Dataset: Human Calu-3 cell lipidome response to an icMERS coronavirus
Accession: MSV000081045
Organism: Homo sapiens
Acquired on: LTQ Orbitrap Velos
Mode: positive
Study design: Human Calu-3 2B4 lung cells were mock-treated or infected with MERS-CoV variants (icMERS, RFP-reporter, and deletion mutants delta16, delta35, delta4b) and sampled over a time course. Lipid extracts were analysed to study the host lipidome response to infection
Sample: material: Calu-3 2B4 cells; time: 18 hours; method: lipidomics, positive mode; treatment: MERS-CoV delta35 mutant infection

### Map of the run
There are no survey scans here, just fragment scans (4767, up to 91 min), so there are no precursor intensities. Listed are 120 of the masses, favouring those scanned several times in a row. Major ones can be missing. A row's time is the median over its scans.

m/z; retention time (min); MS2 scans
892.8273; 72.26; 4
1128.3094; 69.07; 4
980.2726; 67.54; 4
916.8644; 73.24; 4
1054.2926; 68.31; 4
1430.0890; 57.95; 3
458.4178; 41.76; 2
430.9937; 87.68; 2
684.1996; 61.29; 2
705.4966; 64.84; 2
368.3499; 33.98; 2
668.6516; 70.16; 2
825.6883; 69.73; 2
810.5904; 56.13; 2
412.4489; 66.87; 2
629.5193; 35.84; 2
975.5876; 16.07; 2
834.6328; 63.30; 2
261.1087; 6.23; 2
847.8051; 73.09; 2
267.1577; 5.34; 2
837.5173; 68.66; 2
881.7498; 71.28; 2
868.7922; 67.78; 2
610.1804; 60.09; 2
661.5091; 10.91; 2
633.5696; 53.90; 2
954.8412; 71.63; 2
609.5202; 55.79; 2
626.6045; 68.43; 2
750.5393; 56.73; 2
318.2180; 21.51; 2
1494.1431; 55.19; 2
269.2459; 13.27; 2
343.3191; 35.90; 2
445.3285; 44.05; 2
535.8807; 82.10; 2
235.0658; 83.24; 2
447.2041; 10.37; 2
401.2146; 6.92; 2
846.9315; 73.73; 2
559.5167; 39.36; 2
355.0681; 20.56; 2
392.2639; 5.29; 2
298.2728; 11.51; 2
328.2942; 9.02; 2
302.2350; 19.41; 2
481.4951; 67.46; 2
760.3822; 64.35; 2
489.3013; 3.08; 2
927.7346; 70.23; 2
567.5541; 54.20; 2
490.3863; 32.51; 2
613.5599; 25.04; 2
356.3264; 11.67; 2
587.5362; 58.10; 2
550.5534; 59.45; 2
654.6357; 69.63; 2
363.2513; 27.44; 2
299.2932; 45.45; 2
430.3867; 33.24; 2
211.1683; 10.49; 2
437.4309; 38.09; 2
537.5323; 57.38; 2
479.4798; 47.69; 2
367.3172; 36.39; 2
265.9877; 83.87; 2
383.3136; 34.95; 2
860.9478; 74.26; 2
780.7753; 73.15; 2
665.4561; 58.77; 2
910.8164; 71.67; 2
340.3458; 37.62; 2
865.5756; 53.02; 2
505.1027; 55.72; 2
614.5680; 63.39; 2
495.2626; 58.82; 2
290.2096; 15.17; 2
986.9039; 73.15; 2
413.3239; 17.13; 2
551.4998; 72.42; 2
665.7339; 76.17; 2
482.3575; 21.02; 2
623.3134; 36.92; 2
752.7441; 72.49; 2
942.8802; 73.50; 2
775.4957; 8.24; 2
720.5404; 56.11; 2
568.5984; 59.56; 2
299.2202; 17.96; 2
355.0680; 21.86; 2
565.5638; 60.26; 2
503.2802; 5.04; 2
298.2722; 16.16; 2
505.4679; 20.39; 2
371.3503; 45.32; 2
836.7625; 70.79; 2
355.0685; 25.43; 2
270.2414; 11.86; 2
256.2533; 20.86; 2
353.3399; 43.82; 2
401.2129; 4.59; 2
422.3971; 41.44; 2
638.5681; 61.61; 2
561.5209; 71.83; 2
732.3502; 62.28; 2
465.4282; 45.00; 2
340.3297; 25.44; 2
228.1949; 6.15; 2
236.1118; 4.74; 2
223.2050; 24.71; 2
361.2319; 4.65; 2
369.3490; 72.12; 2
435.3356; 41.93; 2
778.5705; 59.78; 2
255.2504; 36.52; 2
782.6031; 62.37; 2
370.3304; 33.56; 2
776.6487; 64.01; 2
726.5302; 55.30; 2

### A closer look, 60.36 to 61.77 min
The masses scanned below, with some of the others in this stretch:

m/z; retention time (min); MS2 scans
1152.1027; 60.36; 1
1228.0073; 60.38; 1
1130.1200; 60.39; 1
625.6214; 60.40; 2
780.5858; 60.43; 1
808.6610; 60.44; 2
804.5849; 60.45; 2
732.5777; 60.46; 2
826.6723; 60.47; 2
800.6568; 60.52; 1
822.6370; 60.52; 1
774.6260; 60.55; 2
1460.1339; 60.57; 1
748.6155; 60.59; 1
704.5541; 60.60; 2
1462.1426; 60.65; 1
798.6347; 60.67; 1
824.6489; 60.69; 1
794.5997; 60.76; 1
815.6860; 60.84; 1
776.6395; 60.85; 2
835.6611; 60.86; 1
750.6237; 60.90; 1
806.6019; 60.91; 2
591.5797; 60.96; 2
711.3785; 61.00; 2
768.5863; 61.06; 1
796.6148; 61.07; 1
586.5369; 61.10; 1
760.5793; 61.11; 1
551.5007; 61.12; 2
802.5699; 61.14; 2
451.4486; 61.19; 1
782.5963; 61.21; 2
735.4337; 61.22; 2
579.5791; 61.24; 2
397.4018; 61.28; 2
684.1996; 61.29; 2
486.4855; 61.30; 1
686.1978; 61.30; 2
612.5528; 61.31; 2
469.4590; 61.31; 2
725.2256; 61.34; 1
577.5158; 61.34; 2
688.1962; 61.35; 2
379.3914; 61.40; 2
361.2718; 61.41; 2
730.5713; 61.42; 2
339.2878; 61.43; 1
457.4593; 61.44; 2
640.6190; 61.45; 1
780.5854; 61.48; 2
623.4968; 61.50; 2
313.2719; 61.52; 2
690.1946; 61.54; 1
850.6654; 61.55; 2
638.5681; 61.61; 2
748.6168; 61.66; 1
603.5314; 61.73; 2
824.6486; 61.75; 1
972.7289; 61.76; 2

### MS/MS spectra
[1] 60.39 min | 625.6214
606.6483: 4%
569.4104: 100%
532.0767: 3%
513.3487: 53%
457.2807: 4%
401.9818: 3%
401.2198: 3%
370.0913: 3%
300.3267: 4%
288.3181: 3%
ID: Likely inorganic or metal-containing ion. A better scan would help confirm this. Estimated probability 0.78.

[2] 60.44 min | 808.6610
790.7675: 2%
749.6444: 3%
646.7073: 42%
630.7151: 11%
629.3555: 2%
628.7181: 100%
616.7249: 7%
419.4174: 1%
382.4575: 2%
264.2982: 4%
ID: The ion is C48H90NO8+. A better scan would help confirm this. Some main peaks are unassigned, so the spectrum may be mixed.

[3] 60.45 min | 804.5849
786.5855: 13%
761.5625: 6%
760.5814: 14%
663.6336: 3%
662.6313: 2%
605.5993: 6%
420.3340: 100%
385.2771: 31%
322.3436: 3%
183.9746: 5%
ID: The ion is C47H83NO7P+. Estimated probability 0.98. Likely class: Glycerophospholipids. A better scan would help confirm this.
Annotated peaks: 385.2771 C28H35N+• | 605.5993 C44H77+ (C3H6NO7P lost)

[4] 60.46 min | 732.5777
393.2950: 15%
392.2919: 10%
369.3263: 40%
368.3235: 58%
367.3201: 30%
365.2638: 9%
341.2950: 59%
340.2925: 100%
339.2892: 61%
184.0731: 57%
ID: No confident formula. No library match.

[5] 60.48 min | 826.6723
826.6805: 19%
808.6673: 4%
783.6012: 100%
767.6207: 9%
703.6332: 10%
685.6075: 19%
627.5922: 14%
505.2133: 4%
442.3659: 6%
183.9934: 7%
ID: Tentative composition C48H92NO9+. Some main peaks are unassigned, so the spectrum may be mixed.

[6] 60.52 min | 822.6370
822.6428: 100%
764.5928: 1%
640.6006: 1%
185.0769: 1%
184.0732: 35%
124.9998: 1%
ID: [M+H]+ of PC O-40:5, C48H88NO7P (rule-based lipid annotation).
Annotated peaks: 184.0732 C5H15NO4P+ | 822.6428 C48H89NO7P+ (precursor)

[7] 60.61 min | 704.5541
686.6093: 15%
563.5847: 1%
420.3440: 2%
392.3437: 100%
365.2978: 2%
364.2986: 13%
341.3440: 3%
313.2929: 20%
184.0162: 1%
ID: Tentative composition C39H79NO7P+. A better scan would help confirm this.

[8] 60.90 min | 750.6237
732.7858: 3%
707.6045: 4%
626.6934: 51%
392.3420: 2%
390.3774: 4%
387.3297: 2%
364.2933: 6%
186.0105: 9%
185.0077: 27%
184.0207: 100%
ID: Tentative composition C42H87NO7P+. The selected precursor is its M+2 isotope peak.

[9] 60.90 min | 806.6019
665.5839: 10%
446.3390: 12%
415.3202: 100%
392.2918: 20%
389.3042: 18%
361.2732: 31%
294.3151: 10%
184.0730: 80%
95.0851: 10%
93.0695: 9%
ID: Tentative composition C47H85NO7P+. Estimated probability 0.69.
Annotated peaks: 93.0695 C7H9+ | 95.0851 C7H11+ | 184.0730 C5H15NO4P+ | 294.3151 C20H40N+ | 361.2732 C23H37O3+ | 389.3042 C25H41O3+ | 392.2918 C20H43NO4P+ | 415.3202 C27H43O3+ | 446.3390 C24H49NO4P+

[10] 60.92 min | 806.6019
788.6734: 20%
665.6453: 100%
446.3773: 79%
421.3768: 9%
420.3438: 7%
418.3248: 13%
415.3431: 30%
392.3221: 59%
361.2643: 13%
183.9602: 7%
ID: Tentative composition C47H85NO7P+. A better scan would help confirm this.

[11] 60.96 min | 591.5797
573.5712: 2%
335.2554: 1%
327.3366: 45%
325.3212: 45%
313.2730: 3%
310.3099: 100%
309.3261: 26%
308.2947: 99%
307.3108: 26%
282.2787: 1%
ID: [M+H]+ of C38H74N2O2; a weak lead is N-[2-[[(Z)-octadec-9-enoyl]amino]ethyl]octadecanamide, CCCCCCCCC=CCCCCCCCC(=O)NCCNC(=O)CCCCCCCCCCCCCCCCC or something close to it. Estimated probability 0.64. Likely class: Fatty Acyls.
Annotated peaks: 307.3108 C20H39N2+ | 308.2947 C20H38NO+ | 309.3261 C20H41N2+ | 310.3099 C20H40NO+ | 325.3212 C20H41N2O+ | 327.3366 C20H43N2O+

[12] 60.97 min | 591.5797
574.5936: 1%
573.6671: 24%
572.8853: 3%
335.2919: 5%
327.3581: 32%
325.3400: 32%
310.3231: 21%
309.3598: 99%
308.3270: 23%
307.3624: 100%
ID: The ion is C38H75N2O2+. A better scan would help confirm this. Some main peaks are unassigned, so the spectrum may be mixed.

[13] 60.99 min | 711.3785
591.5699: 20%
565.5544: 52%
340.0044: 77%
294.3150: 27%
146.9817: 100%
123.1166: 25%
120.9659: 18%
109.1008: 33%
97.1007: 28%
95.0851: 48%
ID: Fragments with one fitting formula: 123.1166 C9H15+, 109.1008 C8H13+, 97.1007 C7H13+, 95.0851 C7H11+. No confident formula. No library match.

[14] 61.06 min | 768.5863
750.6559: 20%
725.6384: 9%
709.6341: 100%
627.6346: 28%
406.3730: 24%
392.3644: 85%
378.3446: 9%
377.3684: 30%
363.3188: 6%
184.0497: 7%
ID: Tentative composition C44H83NO7P+. A better scan would help confirm this.

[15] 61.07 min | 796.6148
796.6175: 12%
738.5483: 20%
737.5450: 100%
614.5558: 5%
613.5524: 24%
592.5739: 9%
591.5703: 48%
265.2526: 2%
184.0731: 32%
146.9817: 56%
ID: Tentative composition C44H88NNaO7P+. Estimated probability 0.80. Likely class: Glycerophospholipids.
Annotated peaks: 146.9817 C2H5NaO4P+ | 737.5450 C41H79NaO7P+ (C3H9N lost) | 796.6175 C44H88NNaO7P+ (precursor)

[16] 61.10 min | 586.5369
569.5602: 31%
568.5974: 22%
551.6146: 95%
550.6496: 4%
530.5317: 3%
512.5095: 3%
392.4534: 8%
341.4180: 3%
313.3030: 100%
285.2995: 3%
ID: The ion is C35H72NO5+. A better scan would help confirm this. Some main peaks are unassigned, so the spectrum may be mixed.

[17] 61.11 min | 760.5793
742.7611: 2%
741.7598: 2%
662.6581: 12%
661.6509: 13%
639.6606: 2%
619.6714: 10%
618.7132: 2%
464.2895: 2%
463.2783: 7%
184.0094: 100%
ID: Tentative composition C42H83NO8P+. A better scan would help confirm this.

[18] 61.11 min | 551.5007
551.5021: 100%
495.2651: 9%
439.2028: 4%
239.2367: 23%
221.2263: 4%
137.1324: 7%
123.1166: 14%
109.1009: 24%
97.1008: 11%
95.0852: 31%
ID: The ion is C35H67O4+. Estimated probability 1.00. Likely class: Glycerolipids.
Annotated peaks: 95.0852 C7H11+ | 97.1008 C7H13+ | 109.1009 C8H13+ | 123.1166 C9H15+ | 137.1324 C10H17+ | 221.2263 C16H29+ | 239.2367 C16H31O+ | 551.5021 C35H67O4+ (precursor)

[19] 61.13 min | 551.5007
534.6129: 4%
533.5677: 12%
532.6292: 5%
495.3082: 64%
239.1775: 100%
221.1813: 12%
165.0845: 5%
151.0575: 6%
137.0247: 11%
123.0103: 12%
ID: The ion is C35H67O4+. A better scan would help confirm this.

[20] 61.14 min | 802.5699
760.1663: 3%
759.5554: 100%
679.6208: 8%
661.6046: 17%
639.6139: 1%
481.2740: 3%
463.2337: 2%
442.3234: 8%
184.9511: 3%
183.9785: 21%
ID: Tentatively the lipid PE 42:6 (C47H82NO8P, [M+H-H2O]+). Estimated probability 0.59.
Annotated peaks: 759.5554 C45H78NO6P+•

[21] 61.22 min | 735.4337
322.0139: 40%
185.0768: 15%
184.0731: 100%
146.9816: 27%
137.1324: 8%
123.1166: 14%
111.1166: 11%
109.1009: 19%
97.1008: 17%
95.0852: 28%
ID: Fragments with one fitting formula: 137.1324 C10H17+, 123.1166 C9H15+, 111.1166 C8H15+, 109.1009 C8H13+, 97.1008 C7H13+, 95.0852 C7H11+. No confident formula. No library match.

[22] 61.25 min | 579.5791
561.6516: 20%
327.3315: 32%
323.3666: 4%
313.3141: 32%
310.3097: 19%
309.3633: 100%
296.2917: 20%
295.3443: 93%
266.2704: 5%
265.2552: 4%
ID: The ion is C37H75N2O2+. A better scan would help confirm this. Some main peaks are unassigned, so the spectrum may be mixed.

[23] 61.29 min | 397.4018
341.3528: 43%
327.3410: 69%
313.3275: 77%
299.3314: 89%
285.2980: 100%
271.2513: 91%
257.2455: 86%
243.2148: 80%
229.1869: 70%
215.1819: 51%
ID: Tentative composition C26H53O2+. Some main peaks are unassigned, so the spectrum may be mixed.

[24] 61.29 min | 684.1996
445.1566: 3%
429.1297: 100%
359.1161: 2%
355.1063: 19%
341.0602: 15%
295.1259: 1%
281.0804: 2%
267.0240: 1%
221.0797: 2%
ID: Likely siloxane background ion. A better scan would help confirm this. Estimated probability 0.93.

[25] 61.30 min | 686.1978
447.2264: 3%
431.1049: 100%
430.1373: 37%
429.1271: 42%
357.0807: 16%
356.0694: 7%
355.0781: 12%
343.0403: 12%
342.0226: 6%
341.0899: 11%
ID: Likely siloxane background ion. A better scan would help confirm this. Estimated probability 0.93.

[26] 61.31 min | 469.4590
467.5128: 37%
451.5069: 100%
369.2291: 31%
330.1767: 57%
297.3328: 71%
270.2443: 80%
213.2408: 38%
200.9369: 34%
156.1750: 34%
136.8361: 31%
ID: Tentative composition C30H61O3+. A better scan would help confirm this.

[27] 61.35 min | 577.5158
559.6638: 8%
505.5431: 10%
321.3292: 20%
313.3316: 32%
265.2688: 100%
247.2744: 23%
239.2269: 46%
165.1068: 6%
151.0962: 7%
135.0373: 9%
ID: The ion is C37H69O4+. A better scan would help confirm this. Some main peaks are unassigned, so the spectrum may be mixed.

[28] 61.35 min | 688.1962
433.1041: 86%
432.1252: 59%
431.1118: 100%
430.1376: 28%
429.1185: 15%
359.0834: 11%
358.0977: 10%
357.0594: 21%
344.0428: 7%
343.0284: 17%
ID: Formula candidates: C34H35NNaO13+ 0.17. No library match.

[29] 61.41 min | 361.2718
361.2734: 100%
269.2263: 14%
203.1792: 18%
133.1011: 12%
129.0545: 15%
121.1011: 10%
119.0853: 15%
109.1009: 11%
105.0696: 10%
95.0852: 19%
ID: The ion is C23H37O3+. Estimated probability 1.00.
Annotated peaks: 95.0852 C7H11+ | 105.0696 C8H9+ | 109.1009 C8H13+ | 119.0853 C9H11+ | 121.1011 C9H13+ | 129.0545 C6H9O3+ | 133.1011 C10H13+ | 203.1792 C15H23+ (C8H14O3 lost) | 269.2263 C20H29+ (C3H8O3 lost) | 361.2734 C23H37O3+ (precursor)

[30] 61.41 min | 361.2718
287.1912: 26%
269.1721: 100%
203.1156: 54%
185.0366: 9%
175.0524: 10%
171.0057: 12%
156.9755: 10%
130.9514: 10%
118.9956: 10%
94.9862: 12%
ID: The ion is C23H37O3+. A better scan would help confirm this. Some main peaks are unassigned, so the spectrum may be mixed.

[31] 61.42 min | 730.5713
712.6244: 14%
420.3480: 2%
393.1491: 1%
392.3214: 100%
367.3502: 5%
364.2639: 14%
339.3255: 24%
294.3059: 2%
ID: Tentative composition C41H81NO7P+. Estimated probability 0.90. Likely class: Glycerophospholipids. A better scan would help confirm this.
Annotated peaks: 339.3255 C22H43O2+ | 364.2639 C25H34NO+

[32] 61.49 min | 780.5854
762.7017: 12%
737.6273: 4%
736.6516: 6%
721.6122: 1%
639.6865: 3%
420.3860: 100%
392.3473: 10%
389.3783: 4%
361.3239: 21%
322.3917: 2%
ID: The ion is C45H83NO7P+. Estimated probability 0.98. Likely class: Glycerophospholipids. A better scan would help confirm this.
Annotated peaks: 389.3783 C27H49O+

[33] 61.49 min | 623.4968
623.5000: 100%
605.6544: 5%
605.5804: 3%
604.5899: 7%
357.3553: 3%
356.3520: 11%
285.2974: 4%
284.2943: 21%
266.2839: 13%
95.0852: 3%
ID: Tentative composition C39H68NaO4+. Another ion of the same compound would help confirm this.

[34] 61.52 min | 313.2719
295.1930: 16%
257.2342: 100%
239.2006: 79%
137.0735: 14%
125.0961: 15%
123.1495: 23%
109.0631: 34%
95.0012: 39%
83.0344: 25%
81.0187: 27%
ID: Tentative composition C19H37O3+. Some main peaks are unassigned, so the spectrum may be mixed.

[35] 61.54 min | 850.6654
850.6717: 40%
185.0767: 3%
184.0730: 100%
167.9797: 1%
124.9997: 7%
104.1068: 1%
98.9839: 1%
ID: ether phosphatidylcholine; PC O-42:5; C50H92NO7P; [M+H]+.
Annotated peaks: 124.9997 C2H6O4P+ | 184.0730 C5H15NO4P+ | 850.6717 C50H93NO7P+ (precursor)

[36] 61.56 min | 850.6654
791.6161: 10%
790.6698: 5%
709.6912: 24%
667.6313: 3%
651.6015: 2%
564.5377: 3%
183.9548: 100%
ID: Tentative composition C50H93NO7P+. A better scan would help confirm this. Estimated probability 0.78.

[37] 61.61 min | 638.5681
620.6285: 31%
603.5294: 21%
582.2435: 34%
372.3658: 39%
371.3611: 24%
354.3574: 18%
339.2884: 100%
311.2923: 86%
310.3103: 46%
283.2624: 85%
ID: The ion is C39H76NO5+.

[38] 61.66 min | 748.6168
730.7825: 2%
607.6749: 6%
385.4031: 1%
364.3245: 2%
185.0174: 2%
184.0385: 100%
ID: Tentative composition C42H87NO7P+. Another ion of the same compound would help confirm this.

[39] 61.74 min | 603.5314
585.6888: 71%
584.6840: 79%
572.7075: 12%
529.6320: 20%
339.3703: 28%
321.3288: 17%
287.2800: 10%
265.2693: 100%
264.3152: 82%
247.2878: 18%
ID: Tentative composition C39H71O4+. A better scan would help confirm this. Some main peaks are unassigned, so the spectrum may be mixed.

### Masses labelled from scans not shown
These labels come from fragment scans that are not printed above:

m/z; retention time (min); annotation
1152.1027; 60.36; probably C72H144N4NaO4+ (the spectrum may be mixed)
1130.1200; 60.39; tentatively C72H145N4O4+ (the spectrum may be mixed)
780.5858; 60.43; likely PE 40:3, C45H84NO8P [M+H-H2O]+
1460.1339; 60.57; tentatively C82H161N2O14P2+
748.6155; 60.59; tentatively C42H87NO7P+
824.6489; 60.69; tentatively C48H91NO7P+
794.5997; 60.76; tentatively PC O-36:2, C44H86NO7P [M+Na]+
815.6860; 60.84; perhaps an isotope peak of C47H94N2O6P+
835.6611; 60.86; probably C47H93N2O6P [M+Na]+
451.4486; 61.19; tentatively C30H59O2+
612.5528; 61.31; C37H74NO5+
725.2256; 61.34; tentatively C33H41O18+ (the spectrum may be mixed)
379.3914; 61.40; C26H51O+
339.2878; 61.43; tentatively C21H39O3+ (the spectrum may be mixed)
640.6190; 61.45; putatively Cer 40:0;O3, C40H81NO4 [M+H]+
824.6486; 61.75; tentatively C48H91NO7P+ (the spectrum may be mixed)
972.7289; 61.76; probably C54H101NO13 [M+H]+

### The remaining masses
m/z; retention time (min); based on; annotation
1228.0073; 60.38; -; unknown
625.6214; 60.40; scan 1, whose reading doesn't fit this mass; unknown
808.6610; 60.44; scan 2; probably C48H90NO8+ (the spectrum may be mixed)
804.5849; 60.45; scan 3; probably C47H83NO7P+
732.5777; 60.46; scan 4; unknown
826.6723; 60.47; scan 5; tentatively C48H92NO9+ (the spectrum may be mixed)
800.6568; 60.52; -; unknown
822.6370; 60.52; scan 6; PC O-40:5, C48H88NO7P [M+H]+
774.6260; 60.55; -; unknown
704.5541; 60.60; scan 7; tentatively C39H79NO7P+
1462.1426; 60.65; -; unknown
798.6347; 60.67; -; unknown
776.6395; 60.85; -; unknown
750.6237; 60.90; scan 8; perhaps an isotope peak of C42H87NO7P+
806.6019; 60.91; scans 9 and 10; tentatively C47H85NO7P+
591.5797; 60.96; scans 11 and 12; tentatively N-[2-[[(Z)-octadec-9-enoyl]amino]ethyl]octadecanamide or an isomer, C38H74N2O2 [M+H]+, usually a lab contaminant
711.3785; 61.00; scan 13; unknown
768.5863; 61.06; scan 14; tentatively C44H83NO7P+
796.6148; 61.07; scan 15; tentatively C44H88NNaO7P+
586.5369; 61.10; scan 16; probably C35H72NO5+ (the spectrum may be mixed)
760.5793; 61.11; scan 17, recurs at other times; tentatively C42H83NO8P+ (perhaps background, or a peak's tail)
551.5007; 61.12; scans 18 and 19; C35H67O4+
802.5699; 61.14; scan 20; tentatively PE 42:6, C47H82NO8P [M+H-H2O]+
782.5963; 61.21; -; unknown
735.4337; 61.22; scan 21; unknown
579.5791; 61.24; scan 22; probably C37H75N2O2+ (the spectrum may be mixed)
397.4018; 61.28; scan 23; tentatively C26H53O2+ (the spectrum may be mixed)
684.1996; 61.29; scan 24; probably a siloxane background ion
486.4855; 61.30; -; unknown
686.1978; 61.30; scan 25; probably a siloxane background ion
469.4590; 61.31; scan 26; tentatively C30H61O3+
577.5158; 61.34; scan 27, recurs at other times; probably C37H69O4+ (the spectrum may be mixed) (perhaps background, or a peak's tail)
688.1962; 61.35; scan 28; unknown
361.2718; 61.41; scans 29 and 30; C23H37O3+
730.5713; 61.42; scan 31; tentatively C41H81NO7P+
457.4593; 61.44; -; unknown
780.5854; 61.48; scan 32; probably C45H83NO7P+
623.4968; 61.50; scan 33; tentatively C39H68NaO4+
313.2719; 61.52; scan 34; tentatively C19H37O3+ (the spectrum may be mixed)
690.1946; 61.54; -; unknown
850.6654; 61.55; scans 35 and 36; PC O-42:5, C50H92NO7P [M+H]+
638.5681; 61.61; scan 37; probably C39H76NO5+
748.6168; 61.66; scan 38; tentatively C42H87NO7P+
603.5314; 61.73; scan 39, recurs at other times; tentatively C39H71O4+ (the spectrum may be mixed) (perhaps background, or a peak's tail)